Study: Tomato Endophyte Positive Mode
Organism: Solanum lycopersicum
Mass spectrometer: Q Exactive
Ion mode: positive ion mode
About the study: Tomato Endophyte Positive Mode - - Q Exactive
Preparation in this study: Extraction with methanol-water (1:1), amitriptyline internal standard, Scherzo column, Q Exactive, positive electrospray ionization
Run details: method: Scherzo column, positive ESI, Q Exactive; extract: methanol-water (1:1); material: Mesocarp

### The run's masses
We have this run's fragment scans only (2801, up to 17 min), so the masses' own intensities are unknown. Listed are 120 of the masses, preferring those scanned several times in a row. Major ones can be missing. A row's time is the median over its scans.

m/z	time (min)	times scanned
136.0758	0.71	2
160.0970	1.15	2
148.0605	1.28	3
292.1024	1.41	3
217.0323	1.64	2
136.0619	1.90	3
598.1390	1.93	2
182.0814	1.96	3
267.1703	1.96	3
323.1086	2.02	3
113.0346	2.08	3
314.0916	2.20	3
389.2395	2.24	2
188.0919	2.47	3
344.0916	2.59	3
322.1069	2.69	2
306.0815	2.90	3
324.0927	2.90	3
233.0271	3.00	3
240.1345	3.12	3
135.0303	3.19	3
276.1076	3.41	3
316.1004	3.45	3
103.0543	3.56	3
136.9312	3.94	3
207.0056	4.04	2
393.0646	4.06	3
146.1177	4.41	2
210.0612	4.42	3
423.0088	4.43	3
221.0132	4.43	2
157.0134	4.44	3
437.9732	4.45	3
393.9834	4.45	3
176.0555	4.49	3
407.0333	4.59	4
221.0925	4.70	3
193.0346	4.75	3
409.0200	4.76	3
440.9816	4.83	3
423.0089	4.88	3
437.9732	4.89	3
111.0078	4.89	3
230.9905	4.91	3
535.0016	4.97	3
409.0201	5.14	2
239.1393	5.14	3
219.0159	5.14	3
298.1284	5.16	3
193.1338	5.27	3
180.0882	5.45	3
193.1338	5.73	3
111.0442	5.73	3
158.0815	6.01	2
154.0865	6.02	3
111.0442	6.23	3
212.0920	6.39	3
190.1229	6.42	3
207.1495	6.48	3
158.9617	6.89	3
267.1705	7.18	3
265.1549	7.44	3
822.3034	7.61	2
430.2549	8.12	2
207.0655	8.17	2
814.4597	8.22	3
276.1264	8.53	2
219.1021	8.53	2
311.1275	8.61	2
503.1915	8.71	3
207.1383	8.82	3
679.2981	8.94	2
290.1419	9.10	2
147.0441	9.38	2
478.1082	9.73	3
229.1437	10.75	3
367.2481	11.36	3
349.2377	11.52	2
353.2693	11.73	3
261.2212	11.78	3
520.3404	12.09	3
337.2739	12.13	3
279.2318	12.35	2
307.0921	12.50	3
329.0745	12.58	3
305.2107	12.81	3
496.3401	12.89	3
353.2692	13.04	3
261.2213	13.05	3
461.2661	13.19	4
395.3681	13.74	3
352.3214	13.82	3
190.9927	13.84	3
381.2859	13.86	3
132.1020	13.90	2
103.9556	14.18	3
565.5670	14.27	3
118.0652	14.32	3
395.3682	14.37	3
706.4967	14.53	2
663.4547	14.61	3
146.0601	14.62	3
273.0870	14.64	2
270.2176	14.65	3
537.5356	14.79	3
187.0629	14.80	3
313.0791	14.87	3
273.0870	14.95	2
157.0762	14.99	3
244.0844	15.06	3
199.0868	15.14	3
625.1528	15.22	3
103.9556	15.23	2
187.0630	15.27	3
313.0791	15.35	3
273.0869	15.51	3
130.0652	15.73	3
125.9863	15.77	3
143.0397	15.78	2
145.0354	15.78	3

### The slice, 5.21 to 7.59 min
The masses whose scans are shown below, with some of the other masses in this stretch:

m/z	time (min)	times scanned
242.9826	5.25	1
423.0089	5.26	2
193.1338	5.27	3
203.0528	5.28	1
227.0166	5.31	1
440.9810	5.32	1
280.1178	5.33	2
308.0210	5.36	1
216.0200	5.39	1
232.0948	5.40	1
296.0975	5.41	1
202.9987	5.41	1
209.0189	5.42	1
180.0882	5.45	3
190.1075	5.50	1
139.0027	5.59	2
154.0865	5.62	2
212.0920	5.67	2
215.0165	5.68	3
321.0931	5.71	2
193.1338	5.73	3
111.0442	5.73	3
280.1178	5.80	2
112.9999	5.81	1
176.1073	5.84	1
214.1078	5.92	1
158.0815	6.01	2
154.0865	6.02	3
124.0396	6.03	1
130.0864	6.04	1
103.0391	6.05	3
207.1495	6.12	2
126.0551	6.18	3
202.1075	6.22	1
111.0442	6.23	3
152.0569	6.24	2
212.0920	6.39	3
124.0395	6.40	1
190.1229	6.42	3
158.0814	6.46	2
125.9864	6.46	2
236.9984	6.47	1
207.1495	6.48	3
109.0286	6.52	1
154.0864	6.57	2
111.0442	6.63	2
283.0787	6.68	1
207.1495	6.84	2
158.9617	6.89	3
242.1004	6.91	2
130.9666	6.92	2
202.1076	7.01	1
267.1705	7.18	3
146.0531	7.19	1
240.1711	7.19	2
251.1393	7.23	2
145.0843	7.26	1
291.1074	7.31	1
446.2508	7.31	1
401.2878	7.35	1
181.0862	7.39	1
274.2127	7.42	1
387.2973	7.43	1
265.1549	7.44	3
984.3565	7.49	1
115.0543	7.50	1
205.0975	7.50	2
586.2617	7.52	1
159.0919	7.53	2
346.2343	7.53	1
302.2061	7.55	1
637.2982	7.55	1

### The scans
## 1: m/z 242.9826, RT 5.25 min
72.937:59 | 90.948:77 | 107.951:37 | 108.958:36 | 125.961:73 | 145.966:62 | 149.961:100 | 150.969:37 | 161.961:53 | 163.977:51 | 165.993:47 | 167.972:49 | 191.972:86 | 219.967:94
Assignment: Likely inorganic or metal-containing ion.

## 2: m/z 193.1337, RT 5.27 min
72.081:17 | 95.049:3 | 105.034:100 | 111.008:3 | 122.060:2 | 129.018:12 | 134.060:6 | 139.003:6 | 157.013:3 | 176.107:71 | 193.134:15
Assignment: [M+H]+ of C11H16N2O, probably Aminobutyl benzamide, NCCCCNC(=O)c1ccccc1. Likely class: Benzene and substituted derivatives.
Peak formulas, by exact mass: m/z 72.081 C4H10N+; m/z 105.034 C7H5O+ benzoyl; m/z 134.060 C8H8NO+ (loss of C3H9N); m/z 176.107 C11H14NO+ (loss of NH3); m/z 193.134 precursor
Structure candidates for C11H16N2O [M+H]+, most likely first: Aminobutyl benzamide, NCCCCNC(=O)c1ccccc1, p=0.75; something else, p=0.25

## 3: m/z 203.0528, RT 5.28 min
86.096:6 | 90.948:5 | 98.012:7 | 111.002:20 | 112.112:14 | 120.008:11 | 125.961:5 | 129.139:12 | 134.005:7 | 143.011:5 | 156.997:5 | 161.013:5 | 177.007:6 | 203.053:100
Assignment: Formula: undetermined. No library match.

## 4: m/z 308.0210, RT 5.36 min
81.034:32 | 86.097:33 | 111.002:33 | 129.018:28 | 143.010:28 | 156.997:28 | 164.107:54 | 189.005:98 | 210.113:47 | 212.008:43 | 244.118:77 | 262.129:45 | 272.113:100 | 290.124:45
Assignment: Fragments with one fitting formula: 86.097 C5H12N+, 81.034 C5H5O+. Often a marker: 86.097 (leucine or isoleucine immonium); isomers are possible. Formula: undetermined. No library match.

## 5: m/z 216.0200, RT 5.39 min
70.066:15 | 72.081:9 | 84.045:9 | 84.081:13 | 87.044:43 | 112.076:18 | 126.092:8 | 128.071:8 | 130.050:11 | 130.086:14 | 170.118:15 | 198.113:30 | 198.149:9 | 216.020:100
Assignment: Formula: undetermined. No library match.

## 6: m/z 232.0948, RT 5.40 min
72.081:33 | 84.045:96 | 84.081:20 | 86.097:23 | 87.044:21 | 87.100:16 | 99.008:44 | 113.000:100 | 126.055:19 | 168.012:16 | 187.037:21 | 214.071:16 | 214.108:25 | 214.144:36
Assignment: Mass differences fit C2H7N to 187.037. Fragments with one fitting formula: 126.055 C6H8NO2+, 99.008 C4H3O3+, 87.044 C4H7O2+, 86.097 C5H12N+, 84.081 C5H10N+, 84.045 C4H6NO+, 72.081 C4H10N+. Often a marker: 86.097 (leucine or isoleucine immonium), 84.081 (lysine or pipecolate immonium), 84.045 (glutamate or glutamine fragment); isomers are possible. Formula: undetermined. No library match.

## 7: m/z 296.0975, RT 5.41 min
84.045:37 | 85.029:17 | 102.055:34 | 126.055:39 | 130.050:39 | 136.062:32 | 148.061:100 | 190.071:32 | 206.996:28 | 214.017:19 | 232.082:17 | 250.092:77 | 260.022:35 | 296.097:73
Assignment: Likely formula C10H17NO9 ([M+H]+, ion C10H18NO9+). Likely class: Carboxylic acids and derivatives.
Peak formulas, by exact mass: m/z 84.045 C4H6NO+; m/z 85.029 C4H5O2+; m/z 102.055 C4H8NO2+; m/z 126.055 C6H8NO2+; m/z 130.050 C5H8NO3+; m/z 148.061 C5H10NO4+; m/z 190.071 C7H12NO5+; m/z 232.082 C9H14NO6+ (loss of CH2O2 + H2O); m/z 250.092 C9H16NO7+ (loss of CH2O2); m/z 296.097 precursor
Structure candidates for C10H17NO9 [M+H]+, most likely first: O=C(O)CCC(NCC(O)C(O)C(O)C(=O)O)C(=O)O (in silico), p=0.17; something else, p=0.83

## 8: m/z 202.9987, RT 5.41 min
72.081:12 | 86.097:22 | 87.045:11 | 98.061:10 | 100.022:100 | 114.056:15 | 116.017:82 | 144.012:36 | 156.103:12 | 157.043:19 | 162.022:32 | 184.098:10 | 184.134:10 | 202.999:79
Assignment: Formula: undetermined. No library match.

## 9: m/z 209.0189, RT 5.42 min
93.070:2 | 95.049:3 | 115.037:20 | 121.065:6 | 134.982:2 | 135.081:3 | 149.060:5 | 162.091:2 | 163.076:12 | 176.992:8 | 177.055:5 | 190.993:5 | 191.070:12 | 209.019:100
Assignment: Composition C4H11NaO6P+; not identified further. This scan alone may not settle the call.

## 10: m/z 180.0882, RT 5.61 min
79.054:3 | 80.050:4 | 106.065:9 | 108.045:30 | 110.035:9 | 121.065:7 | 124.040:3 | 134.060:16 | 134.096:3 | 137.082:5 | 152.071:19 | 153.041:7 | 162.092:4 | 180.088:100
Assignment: Likely formula C7H9N5O ([M+H]+, ion C7H10N5O+).

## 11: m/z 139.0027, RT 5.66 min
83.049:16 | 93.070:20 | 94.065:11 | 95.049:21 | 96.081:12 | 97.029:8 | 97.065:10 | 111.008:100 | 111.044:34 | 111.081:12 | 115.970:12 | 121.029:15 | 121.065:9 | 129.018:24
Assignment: Composition C6H3O4+; not identified further.

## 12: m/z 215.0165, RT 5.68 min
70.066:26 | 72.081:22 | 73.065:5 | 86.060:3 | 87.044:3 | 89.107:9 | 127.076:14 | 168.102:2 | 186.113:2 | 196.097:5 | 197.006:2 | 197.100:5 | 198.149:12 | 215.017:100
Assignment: Fragments with one fitting formula: 87.044 C4H7O2+. Formula: undetermined. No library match.

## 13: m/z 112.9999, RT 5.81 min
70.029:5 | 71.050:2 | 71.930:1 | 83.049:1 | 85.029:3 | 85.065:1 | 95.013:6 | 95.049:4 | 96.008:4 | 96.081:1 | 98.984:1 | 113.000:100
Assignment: Best ion formula, uncertain: CH6O4P+.

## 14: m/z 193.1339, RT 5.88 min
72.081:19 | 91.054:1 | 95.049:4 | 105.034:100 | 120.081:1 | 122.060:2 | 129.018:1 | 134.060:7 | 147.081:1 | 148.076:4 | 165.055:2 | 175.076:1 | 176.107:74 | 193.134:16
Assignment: [M+H]+ of C11H16N2O; best candidate, uncertain: Aminobutyl benzamide, NCCCCNC(=O)c1ccccc1. Likely class: Benzene and substituted derivatives.
Peak formulas, by exact mass: m/z 72.081 C4H10N+; m/z 95.049 C6H7O+ (loss of C5H10N2); m/z 105.034 C7H5O+ (loss of C4H12N2); m/z 134.060 C8H8NO+ (loss of C3H9N); m/z 148.076 C9H10NO+ (loss of C2H7N); m/z 176.107 C11H14NO+ (loss of NH3); m/z 193.134 precursor
Structure candidates for C11H16N2O [M+H]+, most likely first: Aminobutyl benzamide, NCCCCNC(=O)c1ccccc1, p=0.68; something else, p=0.32

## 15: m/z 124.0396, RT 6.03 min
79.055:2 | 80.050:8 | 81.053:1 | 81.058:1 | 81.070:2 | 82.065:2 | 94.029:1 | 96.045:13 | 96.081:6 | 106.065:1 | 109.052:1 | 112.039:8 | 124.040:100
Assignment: Best ion formula, uncertain: C6H6NO2+. May be an in-source fragment.
Peak formulas, by exact mass: m/z 80.050 C5H6N+ (loss of CO2); m/z 94.029 C5H4NO+ (loss of CH2O); m/z 96.045 C5H6NO+ (loss of CO); m/z 124.040 precursor

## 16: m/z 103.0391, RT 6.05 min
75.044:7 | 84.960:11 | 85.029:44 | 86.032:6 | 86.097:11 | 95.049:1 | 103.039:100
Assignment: Mass differences fit H2O to 85.029, CO to 75.044. Fragments with one fitting formula: 85.029 C4H5O2+, 75.044 C3H7O2+. Formula: undetermined. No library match.

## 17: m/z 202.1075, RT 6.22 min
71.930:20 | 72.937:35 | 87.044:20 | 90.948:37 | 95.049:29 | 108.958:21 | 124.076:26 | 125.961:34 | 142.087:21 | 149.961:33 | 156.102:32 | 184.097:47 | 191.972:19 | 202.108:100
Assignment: Best ion formula, uncertain: C9H16NO4+.

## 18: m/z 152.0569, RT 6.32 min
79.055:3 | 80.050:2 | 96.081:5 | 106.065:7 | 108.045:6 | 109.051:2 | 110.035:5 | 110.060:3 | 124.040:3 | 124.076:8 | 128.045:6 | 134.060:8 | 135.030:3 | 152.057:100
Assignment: Composition C5H6N5O+; not identified further.

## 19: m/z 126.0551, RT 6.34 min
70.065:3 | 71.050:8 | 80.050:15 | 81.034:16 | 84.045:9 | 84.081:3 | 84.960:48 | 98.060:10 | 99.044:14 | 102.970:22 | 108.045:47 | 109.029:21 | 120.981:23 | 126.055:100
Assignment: Likely formula C6H7NO2 ([M+H]+, ion C6H8NO2+).
Peak formulas, by exact mass: m/z 70.065 C4H8N+ (loss of C2O2); m/z 71.050 C4H7O+ (loss of C2HNO); m/z 80.050 C5H6N+ (loss of CH2O2); m/z 81.034 C5H5O+ (loss of CH3NO); m/z 84.045 C4H6NO+ (loss of C2H2O); m/z 98.060 C5H8NO+ (loss of CO); m/z 99.044 C5H7O2+ (loss of HCN); m/z 108.045 C6H6NO+ (loss of H2O); m/z 109.029 C6H5O2+ (loss of NH3); m/z 126.055 precursor
Structure candidates for C6H7NO2 [M+H]+, most likely first: 4-Aminocatechol, Nc1ccc(O)c(O)c1, p=0.09; aminohydroquinone, Nc1cc(O)ccc1O, p=0.05; something else, p=0.86

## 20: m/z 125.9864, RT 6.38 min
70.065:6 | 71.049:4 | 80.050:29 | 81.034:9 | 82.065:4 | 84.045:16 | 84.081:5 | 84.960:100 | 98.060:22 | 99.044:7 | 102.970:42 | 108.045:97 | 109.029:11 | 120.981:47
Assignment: Likely calcium adduct ion: CaC3H4NO2+.

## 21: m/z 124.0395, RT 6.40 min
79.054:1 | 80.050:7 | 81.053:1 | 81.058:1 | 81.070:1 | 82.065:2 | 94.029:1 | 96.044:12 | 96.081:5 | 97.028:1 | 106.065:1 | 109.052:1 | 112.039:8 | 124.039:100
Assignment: Likely formula C6H5NO2 ([M+H]+, ion C6H6NO2+).
Peak formulas, by exact mass: m/z 80.050 C5H6N+ (loss of CO2); m/z 94.029 C5H4NO+ (loss of CH2O); m/z 96.044 C5H6NO+ (loss of CO); m/z 97.028 C5H5O2+ (loss of HCN); m/z 124.039 precursor

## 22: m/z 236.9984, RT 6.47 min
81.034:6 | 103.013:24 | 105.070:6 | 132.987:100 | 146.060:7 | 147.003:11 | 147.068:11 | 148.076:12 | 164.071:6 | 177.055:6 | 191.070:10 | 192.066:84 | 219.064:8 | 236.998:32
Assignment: Formula: undetermined. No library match.

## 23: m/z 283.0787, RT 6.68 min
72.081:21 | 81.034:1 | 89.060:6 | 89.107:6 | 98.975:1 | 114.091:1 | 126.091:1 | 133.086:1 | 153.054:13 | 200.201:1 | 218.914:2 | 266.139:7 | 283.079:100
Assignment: Best ion formula, uncertain: C11H16NaO7+. The call may need more than this one scan.

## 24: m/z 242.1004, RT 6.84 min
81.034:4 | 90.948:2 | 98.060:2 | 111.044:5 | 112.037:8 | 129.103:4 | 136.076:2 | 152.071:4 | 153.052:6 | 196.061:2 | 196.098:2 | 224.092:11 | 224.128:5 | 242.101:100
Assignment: Composition C9H17NNaO5+; not identified further. This scan alone may not settle the call.
Peak formulas, by exact mass: m/z 81.034 C5H5O+; m/z 98.060 C5H8NO+; m/z 111.044 C6H7O2+; m/z 112.037 C3H7NNaO2+; m/z 136.076 C8H10NO+; m/z 152.071 C8H10NO2+; m/z 153.052 C6H10NaO3+ (loss of C3H7NO2); m/z 242.101 precursor

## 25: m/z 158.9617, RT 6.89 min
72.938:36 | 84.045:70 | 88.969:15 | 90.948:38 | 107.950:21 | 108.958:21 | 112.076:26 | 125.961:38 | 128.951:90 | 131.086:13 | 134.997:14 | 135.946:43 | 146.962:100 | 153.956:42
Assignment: Likely salt cluster ion.

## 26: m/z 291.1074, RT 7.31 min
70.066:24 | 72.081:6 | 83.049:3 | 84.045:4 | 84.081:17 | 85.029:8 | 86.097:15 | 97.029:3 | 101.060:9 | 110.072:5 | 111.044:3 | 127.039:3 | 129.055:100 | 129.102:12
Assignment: Mass differences fit C6H10O5 to 129.055. Fragments with one fitting formula: 129.102 C6H13N2O+, 129.055 C6H9O3+, 101.060 C5H9O2+, 86.097 C5H12N+, 85.029 C4H5O2+, 84.081 C5H10N+, 72.081 C4H10N+, 70.066 C4H8N+. Often a marker: 84.081 (lysine or pipecolate immonium), 70.066 (proline immonium); isomers are possible. Formula: undetermined. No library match.

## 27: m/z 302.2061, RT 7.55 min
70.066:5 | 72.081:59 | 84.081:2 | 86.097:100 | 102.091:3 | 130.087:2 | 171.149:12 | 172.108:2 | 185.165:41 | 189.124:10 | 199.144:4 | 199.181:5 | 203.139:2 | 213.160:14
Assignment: Tentatively Ile-Val-Ala, CCC(C)C(N)C(=O)NC(C(=O)NC(C)C(=O)O)C(C)C or a related isomer (C14H27N3O4, [M+H]+). Likely class: Polypeptides.
Peak formulas, by exact mass: m/z 70.066 C4H8N+; m/z 72.081 C4H10N+; m/z 86.097 C5H12N+; m/z 171.149 C9H19N2O+; m/z 185.165 C10H21N2O+; m/z 189.124 C8H17N2O3+; m/z 199.144 C10H19N2O2+; m/z 199.181 C11H23N2O+; m/z 213.160 C11H21N2O2+ (loss of C3H7NO2)
Structure candidates for C14H27N3O4 [M+H]+, most likely first: Ile-Val-Ala, CCC(C)C(N)C(=O)NC(C(=O)NC(C)C(=O)O)C(C)C, p=0.14; Val-Ile-Ala, CCC(C)C(NC(=O)C(N)C(C)C)C(=O)NC(C)C(=O)O, p=0.04; Leu-Val-Ala, CC(C)CC(N)C(=O)NC(C(=O)NC(C)C(=O)O)C(C)C, p=0.03; something else, p=0.79

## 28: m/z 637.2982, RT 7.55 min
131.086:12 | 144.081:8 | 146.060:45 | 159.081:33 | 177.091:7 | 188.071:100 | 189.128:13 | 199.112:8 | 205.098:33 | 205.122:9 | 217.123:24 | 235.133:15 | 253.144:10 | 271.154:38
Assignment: Fragments with one fitting formula: 144.081 C10H10N+, 131.086 C10H11+. Formula candidates: C31H45N2O12+, score 0.10. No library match.

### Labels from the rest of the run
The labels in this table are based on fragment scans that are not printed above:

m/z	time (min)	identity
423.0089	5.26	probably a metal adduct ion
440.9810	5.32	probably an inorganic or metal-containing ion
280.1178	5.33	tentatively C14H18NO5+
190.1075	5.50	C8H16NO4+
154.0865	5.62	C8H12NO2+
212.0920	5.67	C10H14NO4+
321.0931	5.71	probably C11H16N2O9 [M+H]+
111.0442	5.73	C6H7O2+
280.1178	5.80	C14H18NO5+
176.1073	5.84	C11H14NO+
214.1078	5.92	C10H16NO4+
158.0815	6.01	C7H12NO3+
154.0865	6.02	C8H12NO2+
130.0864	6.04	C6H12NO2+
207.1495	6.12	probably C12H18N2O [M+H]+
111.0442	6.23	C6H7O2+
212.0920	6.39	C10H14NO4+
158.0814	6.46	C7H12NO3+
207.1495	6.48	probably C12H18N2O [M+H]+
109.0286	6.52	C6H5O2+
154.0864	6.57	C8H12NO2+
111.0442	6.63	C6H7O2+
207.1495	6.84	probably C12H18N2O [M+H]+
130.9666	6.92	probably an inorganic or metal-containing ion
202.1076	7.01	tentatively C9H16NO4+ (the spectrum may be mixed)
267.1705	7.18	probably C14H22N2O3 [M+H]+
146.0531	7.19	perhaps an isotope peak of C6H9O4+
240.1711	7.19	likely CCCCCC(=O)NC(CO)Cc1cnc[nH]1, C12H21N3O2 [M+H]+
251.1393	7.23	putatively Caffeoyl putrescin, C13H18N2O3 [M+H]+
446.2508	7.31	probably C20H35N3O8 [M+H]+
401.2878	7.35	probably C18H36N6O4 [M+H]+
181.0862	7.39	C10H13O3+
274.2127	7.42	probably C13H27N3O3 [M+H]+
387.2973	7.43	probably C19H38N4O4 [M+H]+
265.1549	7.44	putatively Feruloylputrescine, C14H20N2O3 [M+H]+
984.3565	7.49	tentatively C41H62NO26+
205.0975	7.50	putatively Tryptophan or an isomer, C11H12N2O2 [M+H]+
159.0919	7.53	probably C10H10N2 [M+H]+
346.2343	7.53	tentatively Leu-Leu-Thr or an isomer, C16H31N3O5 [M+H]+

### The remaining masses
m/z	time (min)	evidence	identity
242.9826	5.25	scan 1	probably an inorganic or metal-containing ion
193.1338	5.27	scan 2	likely Aminobutyl benzamide, C11H16N2O [M+H]+
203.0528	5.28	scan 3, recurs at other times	unknown (perhaps background, or a peak's tail)
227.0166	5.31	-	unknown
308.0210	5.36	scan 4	unknown
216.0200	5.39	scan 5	unknown
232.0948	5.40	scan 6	unknown
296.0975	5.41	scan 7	probably C10H17NO9 [M+H]+
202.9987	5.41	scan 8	unknown
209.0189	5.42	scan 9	probably C4H11NaO6P+
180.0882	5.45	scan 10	probably C7H9N5O [M+H]+
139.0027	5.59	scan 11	probably C6H3O4+
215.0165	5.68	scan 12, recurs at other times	unknown (perhaps background, or a peak's tail)
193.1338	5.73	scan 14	tentatively Aminobutyl benzamide, C11H16N2O [M+H]+
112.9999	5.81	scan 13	tentatively CH6O4P+
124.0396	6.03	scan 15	tentatively C6H6NO2+
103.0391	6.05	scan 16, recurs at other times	unknown (perhaps background, or a peak's tail)
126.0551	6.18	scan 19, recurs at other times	probably C6H7NO2 [M+H]+ (perhaps background, or a peak's tail)
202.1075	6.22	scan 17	tentatively C9H16NO4+
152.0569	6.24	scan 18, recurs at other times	probably C5H6N5O+ (perhaps background, or a peak's tail)
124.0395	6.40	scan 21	probably C6H5NO2 [M+H]+
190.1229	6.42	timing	probably [M+H-NH3]+ of the molecule that gives 207.1495 (C12H18N2O)
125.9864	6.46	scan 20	probably a calcium adduct ion
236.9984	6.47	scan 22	unknown
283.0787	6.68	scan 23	tentatively C11H16NaO7+
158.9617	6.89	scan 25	probably a salt cluster ion
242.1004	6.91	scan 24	probably C9H17NNaO5+
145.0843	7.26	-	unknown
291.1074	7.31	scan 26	unknown
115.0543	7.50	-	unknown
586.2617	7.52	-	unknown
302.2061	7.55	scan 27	tentatively Ile-Val-Ala or an isomer, C14H27N3O4 [M+H]+
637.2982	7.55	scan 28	unknown

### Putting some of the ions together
- At 6.48 min, 2 masses probably come from one molecule, C12H18N2O: 207.1495 [M+H]+ and 190.1229 [M+H-NH3]+.